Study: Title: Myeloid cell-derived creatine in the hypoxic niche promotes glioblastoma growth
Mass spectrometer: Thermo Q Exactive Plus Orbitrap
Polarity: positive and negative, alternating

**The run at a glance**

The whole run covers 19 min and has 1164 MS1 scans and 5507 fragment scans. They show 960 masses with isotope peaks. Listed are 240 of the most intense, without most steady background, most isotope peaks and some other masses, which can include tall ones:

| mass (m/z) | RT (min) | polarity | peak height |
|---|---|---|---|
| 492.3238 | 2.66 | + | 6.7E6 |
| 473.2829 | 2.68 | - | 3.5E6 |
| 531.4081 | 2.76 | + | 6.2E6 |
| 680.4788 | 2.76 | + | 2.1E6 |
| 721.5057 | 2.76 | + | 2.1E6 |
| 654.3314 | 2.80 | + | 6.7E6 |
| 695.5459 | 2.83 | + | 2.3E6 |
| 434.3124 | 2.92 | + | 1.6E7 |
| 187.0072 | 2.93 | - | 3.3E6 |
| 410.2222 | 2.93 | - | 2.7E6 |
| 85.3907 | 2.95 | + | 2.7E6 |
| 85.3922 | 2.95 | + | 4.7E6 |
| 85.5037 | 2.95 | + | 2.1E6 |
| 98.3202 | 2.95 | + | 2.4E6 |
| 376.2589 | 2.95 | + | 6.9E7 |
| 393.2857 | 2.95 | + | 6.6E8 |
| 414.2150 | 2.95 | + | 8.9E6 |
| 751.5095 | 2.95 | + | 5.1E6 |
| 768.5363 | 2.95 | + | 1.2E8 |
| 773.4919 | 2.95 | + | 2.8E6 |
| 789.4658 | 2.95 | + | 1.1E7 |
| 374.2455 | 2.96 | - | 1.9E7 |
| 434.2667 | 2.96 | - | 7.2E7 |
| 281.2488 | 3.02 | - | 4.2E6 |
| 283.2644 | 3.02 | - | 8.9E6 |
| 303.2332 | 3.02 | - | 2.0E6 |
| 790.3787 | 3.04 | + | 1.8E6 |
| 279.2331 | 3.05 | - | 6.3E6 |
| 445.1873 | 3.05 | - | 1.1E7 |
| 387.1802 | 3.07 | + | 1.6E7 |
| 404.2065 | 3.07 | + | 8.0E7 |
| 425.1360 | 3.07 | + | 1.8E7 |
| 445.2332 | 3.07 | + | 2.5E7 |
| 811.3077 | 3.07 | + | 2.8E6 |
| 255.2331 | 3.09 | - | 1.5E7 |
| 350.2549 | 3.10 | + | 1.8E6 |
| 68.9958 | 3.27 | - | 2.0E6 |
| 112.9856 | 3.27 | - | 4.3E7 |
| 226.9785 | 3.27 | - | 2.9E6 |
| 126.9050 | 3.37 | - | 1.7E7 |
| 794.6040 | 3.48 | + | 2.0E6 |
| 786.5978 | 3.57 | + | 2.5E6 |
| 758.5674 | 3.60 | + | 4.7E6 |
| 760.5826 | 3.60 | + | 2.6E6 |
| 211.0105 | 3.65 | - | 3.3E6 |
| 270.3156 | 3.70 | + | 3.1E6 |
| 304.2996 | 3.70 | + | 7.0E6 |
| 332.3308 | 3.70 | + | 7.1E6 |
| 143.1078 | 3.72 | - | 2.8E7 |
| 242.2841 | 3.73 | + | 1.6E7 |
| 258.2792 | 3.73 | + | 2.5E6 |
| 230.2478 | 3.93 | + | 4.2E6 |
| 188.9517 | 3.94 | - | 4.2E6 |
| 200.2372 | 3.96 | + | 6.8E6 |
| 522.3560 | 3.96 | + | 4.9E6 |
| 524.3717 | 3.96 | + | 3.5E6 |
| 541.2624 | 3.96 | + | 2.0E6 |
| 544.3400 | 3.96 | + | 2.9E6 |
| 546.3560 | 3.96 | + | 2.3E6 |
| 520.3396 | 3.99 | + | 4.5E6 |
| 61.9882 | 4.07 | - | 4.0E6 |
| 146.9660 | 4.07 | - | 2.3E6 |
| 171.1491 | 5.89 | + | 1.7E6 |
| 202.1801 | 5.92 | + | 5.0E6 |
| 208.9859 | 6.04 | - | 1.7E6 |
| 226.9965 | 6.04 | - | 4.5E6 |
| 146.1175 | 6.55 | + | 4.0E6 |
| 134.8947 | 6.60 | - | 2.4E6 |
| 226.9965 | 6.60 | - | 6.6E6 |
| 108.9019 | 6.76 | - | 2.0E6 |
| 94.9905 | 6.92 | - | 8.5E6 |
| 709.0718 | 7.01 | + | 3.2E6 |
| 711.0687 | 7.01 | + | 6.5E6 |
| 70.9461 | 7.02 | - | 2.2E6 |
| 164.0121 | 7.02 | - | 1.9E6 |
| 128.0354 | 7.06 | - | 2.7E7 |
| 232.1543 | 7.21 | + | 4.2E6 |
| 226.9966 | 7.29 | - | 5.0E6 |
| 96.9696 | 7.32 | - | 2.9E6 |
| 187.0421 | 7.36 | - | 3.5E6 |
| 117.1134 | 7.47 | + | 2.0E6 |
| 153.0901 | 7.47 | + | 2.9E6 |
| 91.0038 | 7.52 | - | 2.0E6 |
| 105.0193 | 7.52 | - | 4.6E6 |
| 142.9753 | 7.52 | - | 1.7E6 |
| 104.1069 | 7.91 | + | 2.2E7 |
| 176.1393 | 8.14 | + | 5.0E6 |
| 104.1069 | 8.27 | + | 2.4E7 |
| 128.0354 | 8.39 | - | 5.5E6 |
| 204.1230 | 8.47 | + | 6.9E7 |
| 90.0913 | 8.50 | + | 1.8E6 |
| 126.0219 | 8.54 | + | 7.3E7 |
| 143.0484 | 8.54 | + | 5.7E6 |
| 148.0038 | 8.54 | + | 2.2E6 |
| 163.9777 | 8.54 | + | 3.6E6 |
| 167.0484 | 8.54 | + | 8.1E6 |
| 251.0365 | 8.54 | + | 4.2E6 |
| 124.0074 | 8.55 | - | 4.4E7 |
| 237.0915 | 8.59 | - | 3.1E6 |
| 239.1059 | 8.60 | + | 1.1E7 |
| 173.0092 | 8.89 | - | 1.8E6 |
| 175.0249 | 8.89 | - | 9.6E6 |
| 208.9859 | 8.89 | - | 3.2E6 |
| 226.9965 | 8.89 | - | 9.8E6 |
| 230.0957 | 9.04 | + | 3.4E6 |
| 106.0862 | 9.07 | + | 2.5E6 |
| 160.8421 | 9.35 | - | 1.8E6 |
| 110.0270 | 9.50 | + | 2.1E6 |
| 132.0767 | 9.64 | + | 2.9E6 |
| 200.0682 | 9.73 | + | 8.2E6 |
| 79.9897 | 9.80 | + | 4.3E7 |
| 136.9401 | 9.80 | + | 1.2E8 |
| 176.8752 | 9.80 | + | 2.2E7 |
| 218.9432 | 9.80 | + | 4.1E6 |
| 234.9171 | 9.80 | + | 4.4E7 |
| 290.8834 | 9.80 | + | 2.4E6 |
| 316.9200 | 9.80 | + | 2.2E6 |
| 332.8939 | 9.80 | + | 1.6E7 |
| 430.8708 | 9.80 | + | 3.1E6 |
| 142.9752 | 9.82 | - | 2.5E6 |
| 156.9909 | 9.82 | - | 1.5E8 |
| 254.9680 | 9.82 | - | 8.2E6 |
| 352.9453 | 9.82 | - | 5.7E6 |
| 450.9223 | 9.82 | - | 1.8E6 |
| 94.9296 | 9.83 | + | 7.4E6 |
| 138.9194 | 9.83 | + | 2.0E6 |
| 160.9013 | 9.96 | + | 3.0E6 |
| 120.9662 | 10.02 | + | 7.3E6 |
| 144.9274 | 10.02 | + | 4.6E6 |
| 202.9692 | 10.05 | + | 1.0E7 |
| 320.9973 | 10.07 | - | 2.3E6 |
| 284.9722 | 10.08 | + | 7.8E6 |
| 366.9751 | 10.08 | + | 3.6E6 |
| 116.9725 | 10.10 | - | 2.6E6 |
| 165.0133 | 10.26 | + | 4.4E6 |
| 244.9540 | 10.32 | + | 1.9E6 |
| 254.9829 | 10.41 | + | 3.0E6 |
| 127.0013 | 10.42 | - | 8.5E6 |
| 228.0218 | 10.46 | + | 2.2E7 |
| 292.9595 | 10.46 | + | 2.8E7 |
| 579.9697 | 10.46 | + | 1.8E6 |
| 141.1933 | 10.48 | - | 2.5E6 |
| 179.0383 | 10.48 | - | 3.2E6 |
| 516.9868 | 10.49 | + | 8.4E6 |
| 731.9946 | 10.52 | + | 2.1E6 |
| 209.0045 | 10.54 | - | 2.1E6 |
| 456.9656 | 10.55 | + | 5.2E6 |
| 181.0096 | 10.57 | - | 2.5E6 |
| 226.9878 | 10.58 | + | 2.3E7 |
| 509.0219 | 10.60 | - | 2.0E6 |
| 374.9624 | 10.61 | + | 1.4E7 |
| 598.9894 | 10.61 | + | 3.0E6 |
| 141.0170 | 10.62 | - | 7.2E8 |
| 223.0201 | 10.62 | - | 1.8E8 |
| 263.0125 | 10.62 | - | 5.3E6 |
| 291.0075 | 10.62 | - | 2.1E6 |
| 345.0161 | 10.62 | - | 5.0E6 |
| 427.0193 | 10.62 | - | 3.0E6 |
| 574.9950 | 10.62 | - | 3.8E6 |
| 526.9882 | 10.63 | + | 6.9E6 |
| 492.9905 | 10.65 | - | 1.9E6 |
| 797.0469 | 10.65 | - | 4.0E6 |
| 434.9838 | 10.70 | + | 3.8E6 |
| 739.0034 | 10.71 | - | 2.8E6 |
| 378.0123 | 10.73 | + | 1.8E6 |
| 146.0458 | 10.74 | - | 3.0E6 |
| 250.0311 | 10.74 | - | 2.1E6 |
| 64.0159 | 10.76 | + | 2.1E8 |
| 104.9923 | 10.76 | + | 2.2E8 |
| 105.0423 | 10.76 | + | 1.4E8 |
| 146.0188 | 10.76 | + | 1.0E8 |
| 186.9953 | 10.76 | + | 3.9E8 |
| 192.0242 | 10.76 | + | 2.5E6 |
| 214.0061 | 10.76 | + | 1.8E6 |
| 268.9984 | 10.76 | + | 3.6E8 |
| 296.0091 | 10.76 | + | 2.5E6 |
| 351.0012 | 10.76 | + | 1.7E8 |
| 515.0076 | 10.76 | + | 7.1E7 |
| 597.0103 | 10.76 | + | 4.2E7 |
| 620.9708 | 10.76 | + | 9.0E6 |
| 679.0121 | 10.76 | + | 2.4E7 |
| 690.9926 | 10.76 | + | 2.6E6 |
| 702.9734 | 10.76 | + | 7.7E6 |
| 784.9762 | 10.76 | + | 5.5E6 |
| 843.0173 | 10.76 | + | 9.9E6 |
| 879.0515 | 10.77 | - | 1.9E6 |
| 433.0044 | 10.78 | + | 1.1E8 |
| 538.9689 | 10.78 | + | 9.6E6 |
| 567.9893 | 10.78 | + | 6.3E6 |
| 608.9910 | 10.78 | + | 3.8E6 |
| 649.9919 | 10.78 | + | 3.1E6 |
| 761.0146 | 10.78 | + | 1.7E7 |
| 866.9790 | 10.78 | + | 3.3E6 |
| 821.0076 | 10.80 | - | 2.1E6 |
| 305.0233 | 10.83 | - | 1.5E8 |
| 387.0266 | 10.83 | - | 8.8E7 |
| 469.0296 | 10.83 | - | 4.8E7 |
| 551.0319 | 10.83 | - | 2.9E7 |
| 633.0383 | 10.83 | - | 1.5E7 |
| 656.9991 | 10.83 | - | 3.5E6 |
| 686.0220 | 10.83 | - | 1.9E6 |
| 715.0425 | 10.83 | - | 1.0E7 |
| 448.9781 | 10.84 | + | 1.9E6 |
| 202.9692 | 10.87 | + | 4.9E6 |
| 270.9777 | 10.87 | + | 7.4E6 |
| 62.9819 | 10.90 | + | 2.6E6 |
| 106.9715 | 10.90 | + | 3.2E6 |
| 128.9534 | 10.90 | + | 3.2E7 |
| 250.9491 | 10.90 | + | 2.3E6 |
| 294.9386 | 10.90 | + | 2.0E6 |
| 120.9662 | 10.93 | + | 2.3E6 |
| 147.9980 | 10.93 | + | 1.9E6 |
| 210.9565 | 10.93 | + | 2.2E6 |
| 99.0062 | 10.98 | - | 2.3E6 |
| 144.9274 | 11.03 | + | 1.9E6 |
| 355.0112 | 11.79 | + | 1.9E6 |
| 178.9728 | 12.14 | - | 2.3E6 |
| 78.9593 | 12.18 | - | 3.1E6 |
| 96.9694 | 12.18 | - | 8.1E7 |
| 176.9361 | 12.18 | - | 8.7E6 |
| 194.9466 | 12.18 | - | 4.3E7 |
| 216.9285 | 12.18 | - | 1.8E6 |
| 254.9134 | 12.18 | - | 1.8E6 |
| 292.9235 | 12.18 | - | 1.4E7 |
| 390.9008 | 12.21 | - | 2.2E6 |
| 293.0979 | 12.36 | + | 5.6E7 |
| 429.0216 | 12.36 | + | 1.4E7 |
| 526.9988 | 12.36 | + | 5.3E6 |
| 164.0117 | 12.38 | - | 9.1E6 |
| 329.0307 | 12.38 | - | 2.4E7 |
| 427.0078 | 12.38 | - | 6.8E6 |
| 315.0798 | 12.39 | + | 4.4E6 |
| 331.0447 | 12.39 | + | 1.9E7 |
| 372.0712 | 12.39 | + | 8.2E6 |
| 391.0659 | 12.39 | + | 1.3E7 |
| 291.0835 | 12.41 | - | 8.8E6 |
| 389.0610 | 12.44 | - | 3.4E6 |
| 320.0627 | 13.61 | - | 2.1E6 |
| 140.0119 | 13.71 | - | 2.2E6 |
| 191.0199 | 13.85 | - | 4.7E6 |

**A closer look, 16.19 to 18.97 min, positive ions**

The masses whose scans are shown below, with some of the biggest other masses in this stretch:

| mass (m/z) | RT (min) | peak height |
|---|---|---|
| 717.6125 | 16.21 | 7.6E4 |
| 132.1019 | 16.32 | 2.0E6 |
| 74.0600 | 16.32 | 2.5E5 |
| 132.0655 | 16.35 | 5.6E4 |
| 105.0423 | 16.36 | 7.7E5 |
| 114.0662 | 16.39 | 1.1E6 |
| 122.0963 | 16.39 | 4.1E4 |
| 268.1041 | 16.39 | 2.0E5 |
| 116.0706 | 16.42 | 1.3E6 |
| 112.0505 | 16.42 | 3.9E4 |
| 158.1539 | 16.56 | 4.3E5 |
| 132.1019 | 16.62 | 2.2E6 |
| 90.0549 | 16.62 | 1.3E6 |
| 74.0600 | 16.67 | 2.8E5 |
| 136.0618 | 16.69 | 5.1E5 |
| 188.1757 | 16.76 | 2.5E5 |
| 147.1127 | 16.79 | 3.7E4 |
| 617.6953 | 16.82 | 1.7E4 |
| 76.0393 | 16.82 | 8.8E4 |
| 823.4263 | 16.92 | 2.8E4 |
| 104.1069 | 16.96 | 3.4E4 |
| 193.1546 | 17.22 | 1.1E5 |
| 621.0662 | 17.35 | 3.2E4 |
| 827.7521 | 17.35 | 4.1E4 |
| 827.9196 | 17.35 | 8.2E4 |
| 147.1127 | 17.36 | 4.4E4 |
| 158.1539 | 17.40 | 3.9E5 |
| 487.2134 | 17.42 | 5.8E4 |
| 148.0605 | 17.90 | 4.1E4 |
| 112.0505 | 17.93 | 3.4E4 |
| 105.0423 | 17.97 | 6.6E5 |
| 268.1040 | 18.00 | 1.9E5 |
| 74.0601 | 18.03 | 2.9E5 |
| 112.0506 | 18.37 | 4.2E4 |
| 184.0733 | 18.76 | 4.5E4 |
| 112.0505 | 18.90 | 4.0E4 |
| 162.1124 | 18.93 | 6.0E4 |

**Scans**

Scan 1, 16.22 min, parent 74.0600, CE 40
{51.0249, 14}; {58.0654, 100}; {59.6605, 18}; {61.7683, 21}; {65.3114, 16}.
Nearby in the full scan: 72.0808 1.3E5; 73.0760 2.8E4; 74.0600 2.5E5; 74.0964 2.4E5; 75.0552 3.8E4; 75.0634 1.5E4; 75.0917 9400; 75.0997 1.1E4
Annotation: Composition C3H8NO+; not identified further. A better scan would help confirm this.

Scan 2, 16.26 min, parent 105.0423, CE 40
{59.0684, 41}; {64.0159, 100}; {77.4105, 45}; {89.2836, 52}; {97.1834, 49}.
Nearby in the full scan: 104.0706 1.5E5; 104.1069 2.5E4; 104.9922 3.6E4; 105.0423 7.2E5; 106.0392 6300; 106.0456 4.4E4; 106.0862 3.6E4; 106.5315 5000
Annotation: Tentative composition C4H6N2Na+. Much of the strong signal is not assigned to this ion.

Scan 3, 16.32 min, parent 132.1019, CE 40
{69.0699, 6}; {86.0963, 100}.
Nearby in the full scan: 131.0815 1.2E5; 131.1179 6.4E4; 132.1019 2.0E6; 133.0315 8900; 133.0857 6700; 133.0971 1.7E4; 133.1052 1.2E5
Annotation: Tentatively Isoleucine, CCC(C)C(N)C(=O)O or a related isomer (C6H13NO2, [M+H]+). Class: Carboxylic acids and derivatives.
Peak assignments: 69.0699 C5H9+ (CH5NO2 lost) | 86.0963 C5H12N+ (CH2O2 lost)

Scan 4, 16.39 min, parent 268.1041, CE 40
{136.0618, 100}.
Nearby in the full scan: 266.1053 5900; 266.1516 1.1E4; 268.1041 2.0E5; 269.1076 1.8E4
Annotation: Composition C10H14N5O4+; not identified further. A better scan would help confirm this.
Ranked candidates for C10H13N5O4 [M+H]+: 21% 2-(hydroxymethyl)-5-(2-imino-1H-purin-9-yl)oxolane-3,4-diol, N=c1nc2c(c[nH]1)ncn2C1OC(CO)C(O)C1O | 6% Adenosine, Nc1ncnc2c1ncn2C1OC(CO)C(O)C1O | 4% Nc1nncc2c1ncn2C1OC(CO)C(O)C1O | 69% none of these
Peak assignments: 136.0618 C5H6N5+

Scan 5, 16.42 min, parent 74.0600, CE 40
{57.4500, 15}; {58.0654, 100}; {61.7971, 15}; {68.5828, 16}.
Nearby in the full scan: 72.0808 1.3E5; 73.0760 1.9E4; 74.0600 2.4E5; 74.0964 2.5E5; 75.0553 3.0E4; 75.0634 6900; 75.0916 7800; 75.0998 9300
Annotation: Composition C3H8NO+; not identified further. A better scan would help confirm this. The spectrum may be mixed.

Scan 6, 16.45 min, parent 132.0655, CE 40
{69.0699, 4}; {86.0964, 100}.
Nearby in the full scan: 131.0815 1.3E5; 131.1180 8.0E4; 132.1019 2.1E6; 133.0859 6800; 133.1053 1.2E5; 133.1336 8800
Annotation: Tentative composition C5H10NO3+. The call may need more than this one scan. Much of the strong signal is not assigned to this ion. The spectrum may be mixed.

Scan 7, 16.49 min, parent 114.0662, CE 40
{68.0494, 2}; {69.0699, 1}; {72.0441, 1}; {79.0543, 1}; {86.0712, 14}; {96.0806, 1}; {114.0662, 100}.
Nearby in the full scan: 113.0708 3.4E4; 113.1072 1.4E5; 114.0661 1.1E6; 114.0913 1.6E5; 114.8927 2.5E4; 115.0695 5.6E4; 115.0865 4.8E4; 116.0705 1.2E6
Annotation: Tentatively Creatinine, CN1CC(=O)NC1=N or a related isomer (C4H7N3O, [M+H]+). Class: Carboxylic acids and derivatives.
Ranked candidates: 37% Creatinine, CN1CC(=O)NC1=N as [M+H]+ | 7% Creatine, CN(CC(=O)O)C(=N)N as [M+H-H2O]+ | 56% none of these
Peak assignments: 72.0441 C3H6NO+ (CH2N2 lost) | 86.0712 C3H8N3+ (CO lost) | 114.0662 precursor

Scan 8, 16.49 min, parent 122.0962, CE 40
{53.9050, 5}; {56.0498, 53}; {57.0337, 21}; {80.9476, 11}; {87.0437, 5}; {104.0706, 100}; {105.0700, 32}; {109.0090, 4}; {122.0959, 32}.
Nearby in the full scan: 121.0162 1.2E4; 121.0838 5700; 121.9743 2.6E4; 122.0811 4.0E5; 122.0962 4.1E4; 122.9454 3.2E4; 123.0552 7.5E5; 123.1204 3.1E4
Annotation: Composition C8H12N+; not identified further. The spectrum may be mixed.

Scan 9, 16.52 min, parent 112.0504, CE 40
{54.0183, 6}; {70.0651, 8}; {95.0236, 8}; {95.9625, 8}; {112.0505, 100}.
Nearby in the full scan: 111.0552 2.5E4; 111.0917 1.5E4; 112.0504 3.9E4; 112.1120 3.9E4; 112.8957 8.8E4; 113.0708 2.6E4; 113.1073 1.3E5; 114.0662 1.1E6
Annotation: Tentative composition C4H6N3O+. The spectrum may be mixed.

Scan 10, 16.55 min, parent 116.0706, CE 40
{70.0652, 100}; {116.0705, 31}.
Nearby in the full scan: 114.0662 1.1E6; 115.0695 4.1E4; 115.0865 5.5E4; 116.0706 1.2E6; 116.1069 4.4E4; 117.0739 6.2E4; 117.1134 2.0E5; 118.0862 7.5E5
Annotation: Likely Proline, O=C(O)C1CCCN1 or a close isomer (C5H9NO2, [M+H]+). Class: Carboxylic acids and derivatives.
Ranked candidates for C5H9NO2 [M+H]+: 49% Proline, O=C(O)C1CCCN1 | 51% none of these
Peak assignments: 70.0652 C4H8N+ (CH2O2 lost) | 116.0705 precursor

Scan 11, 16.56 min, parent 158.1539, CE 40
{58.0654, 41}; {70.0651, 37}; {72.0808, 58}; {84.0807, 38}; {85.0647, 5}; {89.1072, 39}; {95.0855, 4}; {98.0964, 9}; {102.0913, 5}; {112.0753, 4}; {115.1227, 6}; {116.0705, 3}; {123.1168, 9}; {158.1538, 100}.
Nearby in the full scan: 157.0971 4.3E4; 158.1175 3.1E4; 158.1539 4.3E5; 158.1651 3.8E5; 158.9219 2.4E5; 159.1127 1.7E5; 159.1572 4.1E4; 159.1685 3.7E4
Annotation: Ion C9H20NO+, likely [M+H]+ of C9H19NO; structure open. The spectrum may be mixed.
Ranked candidates for C9H19NO [M+H]+: 44% 2,2,6,6-Tetramethyl-4-piperidinol, CC1(C)CC(O)CC(C)(C)N1 | 56% none of these
Peak assignments: 58.0654 C3H8N+ | 70.0651 C4H8N+ (C5H12O lost) | 72.0808 C4H10N+ (C5H10O lost) | 84.0807 C5H10N+ (C4H10O lost) | 85.0647 C5H9O+ (C4H11N lost) | 95.0855 C7H11+ | 98.0964 C6H12N+ (C3H8O lost) | 102.0913 C5H12NO+ (C4H8 lost) | 123.1168 C9H15+ (H2O + NH3 lost) | 158.1538 precursor

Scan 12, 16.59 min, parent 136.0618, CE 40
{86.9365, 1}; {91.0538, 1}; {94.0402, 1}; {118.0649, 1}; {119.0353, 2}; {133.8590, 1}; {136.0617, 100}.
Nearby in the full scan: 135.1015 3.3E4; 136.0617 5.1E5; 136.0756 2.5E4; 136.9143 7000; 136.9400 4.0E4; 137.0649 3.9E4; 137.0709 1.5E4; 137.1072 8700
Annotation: Composition C5H6N5+; not identified further. May be an in-source fragment.

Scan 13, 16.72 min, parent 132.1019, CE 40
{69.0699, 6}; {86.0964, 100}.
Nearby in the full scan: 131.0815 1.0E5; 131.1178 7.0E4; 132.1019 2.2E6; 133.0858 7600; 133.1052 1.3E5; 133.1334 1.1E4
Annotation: Tentatively Isoleucine, CCC(C)C(N)C(=O)O or a related isomer (C6H13NO2, [M+H]+). Class: Carboxylic acids and derivatives.
Peak assignments: 69.0699 C5H9+ (CH5NO2 lost) | 86.0964 C5H12N+ (CH2O2 lost)

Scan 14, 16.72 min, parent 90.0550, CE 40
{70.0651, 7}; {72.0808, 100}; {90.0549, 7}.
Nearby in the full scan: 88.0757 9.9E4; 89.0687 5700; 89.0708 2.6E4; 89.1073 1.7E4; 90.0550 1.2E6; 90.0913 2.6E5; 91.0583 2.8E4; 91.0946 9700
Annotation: Tentative composition C3H8NO2+. Much of the strong signal is not assigned to this ion.

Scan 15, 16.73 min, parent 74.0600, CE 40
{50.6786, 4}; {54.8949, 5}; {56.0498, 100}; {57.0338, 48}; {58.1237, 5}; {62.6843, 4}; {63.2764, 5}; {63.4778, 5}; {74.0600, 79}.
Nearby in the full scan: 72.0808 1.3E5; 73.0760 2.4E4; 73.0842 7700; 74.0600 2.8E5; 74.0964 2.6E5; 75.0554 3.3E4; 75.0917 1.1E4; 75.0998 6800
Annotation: Composition C3H8NO+; not identified further.
Ranked candidates for C3H7NO [M+H]+: 13% N-Methylacetamide, CNC(C)=O | 13% 2-aminoprop-2-en-1-ol, C=C(N)CO | 13% Propanamide, CCC(N)=O | 9% Aminoacetone, CC(=O)CN | 7% 3-aminoprop-2-en-1-ol, NC=CCO | 45% none of these
Peak assignments: 56.0498 C3H6N+ (H2O lost) | 57.0338 C3H5O+ (NH3 lost) | 74.0600 precursor

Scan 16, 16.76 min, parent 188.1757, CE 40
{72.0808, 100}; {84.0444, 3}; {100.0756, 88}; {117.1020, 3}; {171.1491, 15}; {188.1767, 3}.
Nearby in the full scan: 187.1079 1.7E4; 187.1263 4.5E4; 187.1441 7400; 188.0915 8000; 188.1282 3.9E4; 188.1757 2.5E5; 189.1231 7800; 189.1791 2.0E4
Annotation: Likely N8-Acetylspermidine, CC(=O)NCCCCNCCCN or a close isomer (C9H21N3O, [M+H]+). Class: Carboximidic acids and derivatives.
Peak assignments: 72.0808 C4H10N+ | 100.0756 C5H10NO+ (C4H12N2 lost) | 171.1491 C9H19N2O+ (NH3 lost) | 188.1767 precursor

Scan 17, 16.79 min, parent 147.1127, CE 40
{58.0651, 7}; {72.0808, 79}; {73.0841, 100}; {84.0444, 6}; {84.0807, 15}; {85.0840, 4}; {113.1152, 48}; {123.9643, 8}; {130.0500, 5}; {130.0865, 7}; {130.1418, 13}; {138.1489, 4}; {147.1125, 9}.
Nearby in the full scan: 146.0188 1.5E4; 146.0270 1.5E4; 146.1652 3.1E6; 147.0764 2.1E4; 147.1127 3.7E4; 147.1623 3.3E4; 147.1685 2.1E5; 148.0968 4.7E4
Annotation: Composition C6H15N2O2+; not identified further. Much of the strong signal is not assigned to this ion. The spectrum may be mixed.

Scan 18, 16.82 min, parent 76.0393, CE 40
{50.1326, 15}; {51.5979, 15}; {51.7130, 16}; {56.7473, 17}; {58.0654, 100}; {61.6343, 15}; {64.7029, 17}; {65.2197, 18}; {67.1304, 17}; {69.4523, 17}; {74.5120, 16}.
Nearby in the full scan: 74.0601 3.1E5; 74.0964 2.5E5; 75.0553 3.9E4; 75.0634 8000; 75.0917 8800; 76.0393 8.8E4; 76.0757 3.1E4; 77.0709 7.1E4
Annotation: Composition C2H6NO2+; not identified further. A better scan would help confirm this. Much of the strong signal is not assigned to this ion.

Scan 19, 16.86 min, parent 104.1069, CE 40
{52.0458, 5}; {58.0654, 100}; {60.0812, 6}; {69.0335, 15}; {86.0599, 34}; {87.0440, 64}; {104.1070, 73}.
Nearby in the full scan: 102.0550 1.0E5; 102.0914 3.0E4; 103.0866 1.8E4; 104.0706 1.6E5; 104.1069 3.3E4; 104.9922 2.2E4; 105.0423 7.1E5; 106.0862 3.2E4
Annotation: Likely Choline, C[N+](C)(C)CCO or a close isomer (C5H14NO, [M]+). The spectrum may be mixed.

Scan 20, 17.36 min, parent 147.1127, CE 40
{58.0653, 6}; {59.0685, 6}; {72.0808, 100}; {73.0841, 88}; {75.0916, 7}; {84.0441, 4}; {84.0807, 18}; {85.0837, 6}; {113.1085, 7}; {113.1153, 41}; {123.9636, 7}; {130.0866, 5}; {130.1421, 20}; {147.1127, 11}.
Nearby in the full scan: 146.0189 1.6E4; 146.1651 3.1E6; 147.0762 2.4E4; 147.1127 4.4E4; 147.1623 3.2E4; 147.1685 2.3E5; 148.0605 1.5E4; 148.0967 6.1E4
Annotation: Composition C6H15N2O2+; not identified further. Much of the strong signal is not assigned to this ion. The spectrum may be mixed.

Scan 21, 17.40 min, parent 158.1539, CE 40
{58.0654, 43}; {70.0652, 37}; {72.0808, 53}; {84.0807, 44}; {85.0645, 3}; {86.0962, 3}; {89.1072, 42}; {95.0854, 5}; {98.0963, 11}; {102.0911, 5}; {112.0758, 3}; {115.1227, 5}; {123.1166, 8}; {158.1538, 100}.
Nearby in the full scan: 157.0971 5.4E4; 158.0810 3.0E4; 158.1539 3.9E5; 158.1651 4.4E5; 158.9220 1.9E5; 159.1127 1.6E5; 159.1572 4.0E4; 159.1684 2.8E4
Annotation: Ion C9H20NO+, likely [M+H]+ of C9H19NO; structure open. The spectrum may be mixed.
Ranked candidates for C9H19NO [M+H]+: 44% 2,2,6,6-Tetramethyl-4-piperidinol, CC1(C)CC(O)CC(C)(C)N1 | 56% none of these
Peak assignments: 58.0654 C3H8N+ | 70.0652 C4H8N+ (C5H12O lost) | 72.0808 C4H10N+ (C5H10O lost) | 84.0807 C5H10N+ (C4H10O lost) | 85.0645 C5H9O+ (C4H11N lost) | 86.0962 C5H12N+ (C4H8O lost) | 95.0854 C7H11+ | 98.0963 C6H12N+ (C3H8O lost) | 102.0911 C5H12NO+ (C4H8 lost) | 123.1166 C9H15+ (H2O + NH3 lost) | 158.1538 precursor

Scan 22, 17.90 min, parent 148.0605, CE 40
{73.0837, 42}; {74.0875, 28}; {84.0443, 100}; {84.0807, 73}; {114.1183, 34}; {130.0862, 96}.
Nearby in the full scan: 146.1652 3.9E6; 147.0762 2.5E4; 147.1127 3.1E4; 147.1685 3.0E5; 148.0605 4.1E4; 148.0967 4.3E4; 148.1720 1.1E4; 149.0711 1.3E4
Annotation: [M+H]+ of C5H9NO4; best candidate, uncertain: glutamic acid, NC(CCC(=O)O)C(=O)O. The spectrum may be mixed.

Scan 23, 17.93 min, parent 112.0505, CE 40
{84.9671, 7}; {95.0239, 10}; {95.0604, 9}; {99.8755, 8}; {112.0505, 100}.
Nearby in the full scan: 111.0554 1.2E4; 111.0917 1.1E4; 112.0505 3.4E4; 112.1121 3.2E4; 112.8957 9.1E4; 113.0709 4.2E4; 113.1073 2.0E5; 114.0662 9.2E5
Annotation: Ion C4H6N3O+, likely [M+H]+ of C4H5N3O; structure open. The spectrum may be mixed.

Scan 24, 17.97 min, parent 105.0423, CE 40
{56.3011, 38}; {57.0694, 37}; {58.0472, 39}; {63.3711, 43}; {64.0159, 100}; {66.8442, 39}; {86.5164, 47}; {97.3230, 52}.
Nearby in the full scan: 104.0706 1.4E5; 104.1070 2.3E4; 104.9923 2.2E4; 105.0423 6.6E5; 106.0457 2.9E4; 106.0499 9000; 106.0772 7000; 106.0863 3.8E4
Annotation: Tentative composition C4H6N2Na+. Much of the strong signal is not assigned to this ion.

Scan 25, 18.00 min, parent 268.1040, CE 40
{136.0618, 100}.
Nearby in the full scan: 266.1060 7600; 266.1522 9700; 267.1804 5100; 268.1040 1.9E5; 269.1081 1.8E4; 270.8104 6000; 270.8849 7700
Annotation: Composition C10H14N5O4+; not identified further.
Ranked candidates for C10H13N5O4 [M+H]+: 14% 2-(hydroxymethyl)-5-(2-imino-1H-purin-9-yl)oxolane-3,4-diol, N=c1nc2c(c[nH]1)ncn2C1OC(CO)C(O)C1O | 8% Adenosine, Nc1ncnc2c1ncn2C1OC(CO)C(O)C1O | 5% 2-(6-aminopurin-9-yl)oxane-3,4,5-triol, Nc1ncnc2c1ncn2C1OCC(O)C(O)C1O | 4% Nc1nncc2c1ncn2C1OC(CO)C(O)C1O | 69% none of these
Peak assignments: 136.0618 C5H6N5+

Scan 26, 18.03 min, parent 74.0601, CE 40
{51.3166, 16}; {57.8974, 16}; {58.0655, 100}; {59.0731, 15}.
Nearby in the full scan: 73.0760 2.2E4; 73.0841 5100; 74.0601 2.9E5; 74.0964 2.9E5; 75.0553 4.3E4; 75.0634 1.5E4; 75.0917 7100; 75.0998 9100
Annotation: Composition C3H8NO+; not identified further.

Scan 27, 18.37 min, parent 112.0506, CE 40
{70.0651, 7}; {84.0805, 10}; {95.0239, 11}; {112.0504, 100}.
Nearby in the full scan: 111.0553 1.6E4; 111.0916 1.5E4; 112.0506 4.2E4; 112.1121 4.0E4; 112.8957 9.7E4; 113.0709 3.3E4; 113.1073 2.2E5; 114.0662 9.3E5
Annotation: Ion C4H6N3O+, likely [M+H]+ of C4H5N3O; structure open. The spectrum may be mixed.

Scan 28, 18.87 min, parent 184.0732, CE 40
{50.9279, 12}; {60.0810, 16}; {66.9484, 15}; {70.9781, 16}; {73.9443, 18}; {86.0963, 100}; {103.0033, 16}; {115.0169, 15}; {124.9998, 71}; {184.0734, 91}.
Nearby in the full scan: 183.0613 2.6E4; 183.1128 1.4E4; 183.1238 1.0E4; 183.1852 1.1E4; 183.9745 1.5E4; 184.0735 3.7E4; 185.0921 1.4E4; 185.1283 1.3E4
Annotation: Composition C5H15NO4P+; not identified further. A better scan would help confirm this.
Peak assignments: 60.0810 C3H10N+ | 86.0963 C5H12N+ (H3PO4 lost) | 124.9998 C2H6O4P+ (C3H9N lost) | 184.0734 precursor

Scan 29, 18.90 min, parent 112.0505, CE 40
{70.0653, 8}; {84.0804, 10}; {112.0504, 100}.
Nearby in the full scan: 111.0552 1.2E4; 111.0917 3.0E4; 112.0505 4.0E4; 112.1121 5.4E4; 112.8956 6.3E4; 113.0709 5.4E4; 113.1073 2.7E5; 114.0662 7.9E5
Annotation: Composition C4H6N3O+; not identified further. A better scan would help confirm this. The spectrum may be mixed.

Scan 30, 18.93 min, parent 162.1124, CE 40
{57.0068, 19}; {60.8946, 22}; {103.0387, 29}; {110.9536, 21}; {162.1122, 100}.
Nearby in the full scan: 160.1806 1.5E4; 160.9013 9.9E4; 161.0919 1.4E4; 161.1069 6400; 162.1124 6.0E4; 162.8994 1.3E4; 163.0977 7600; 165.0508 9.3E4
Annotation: Composition C7H16NO3+; not identified further.

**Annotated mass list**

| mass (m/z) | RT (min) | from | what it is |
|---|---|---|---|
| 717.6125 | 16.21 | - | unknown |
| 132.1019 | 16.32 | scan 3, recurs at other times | tentatively Isoleucine or an isomer, C6H13NO2 [M+H]+ (perhaps background, or a peak's tail) |
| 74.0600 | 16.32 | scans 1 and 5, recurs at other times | probably C3H8NO+ (perhaps background, or a peak's tail) |
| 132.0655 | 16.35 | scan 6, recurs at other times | tentatively C5H10NO3+ (the spectrum may be mixed) (perhaps background, or a peak's tail) |
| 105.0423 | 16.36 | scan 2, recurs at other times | tentatively C4H6N2Na+ (the spectrum may be mixed) (perhaps background, or a peak's tail) |
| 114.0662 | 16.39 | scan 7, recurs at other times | tentatively Creatinine or an isomer, C4H7N3O [M+H]+ (perhaps background, or a peak's tail) |
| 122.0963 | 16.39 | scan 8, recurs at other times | probably C8H12N+ (the spectrum may be mixed) (perhaps background, or a peak's tail) |
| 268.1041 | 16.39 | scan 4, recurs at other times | probably C10H14N5O4+ (perhaps background, or a peak's tail) |
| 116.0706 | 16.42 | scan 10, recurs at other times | likely Proline or an isomer, C5H9NO2 [M+H]+ (perhaps background, or a peak's tail) |
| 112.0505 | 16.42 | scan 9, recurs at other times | tentatively C4H6N3O+ (the spectrum may be mixed) (perhaps background, or a peak's tail) |
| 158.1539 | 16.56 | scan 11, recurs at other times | probably C9H19NO [M+H]+ (the spectrum may be mixed) (perhaps background, or a peak's tail) |
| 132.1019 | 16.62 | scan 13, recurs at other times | tentatively Isoleucine or an isomer, C6H13NO2 [M+H]+ (perhaps background, or a peak's tail) |
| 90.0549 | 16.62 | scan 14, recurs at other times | tentatively C3H8NO2+ (the spectrum may be mixed) (perhaps background, or a peak's tail) |
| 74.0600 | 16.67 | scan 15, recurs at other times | C3H8NO+ (perhaps background, or a peak's tail) |
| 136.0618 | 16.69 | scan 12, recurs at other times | probably C5H6N5+ (perhaps background, or a peak's tail) |
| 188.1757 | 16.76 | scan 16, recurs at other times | likely N8-Acetylspermidine or an isomer, C9H21N3O [M+H]+ (perhaps background, or a peak's tail) |
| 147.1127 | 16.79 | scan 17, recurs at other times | probably C6H15N2O2+ (the spectrum may be mixed) (perhaps background, or a peak's tail) |
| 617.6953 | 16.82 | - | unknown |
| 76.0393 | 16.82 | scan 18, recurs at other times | probably C2H6NO2+ (the spectrum may be mixed) (perhaps background, or a peak's tail) |
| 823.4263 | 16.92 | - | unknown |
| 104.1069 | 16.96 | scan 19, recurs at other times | likely Choline or an isomer, C5H14NO [M]+ (the spectrum may be mixed) (perhaps background, or a peak's tail) |
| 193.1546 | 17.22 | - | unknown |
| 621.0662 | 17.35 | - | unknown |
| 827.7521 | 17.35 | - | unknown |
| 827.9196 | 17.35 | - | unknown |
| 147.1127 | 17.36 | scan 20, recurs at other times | probably C6H15N2O2+ (the spectrum may be mixed) (perhaps background, or a peak's tail) |
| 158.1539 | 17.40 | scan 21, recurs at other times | probably C9H19NO [M+H]+ (the spectrum may be mixed) (perhaps background, or a peak's tail) |
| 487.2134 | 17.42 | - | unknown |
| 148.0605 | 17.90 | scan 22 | tentatively glutamic acid, C5H9NO4 [M+H]+ (the spectrum may be mixed) |
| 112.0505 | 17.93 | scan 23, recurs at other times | probably C4H5N3O [M+H]+ (the spectrum may be mixed) (perhaps background, or a peak's tail) |
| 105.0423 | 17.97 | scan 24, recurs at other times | tentatively C4H6N2Na+ (the spectrum may be mixed) (perhaps background, or a peak's tail) |
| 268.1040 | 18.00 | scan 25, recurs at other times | C10H14N5O4+ (perhaps background, or a peak's tail) |
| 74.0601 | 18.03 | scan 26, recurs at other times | probably C3H8NO+ (perhaps background, or a peak's tail) |
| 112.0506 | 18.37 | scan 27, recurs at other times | probably C4H5N3O [M+H]+ (the spectrum may be mixed) (perhaps background, or a peak's tail) |
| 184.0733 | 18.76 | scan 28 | probably C5H15NO4P+ |
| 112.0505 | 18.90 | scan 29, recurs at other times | probably C4H6N3O+ (the spectrum may be mixed) (perhaps background, or a peak's tail) |
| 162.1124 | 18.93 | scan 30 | probably C7H16NO3+ |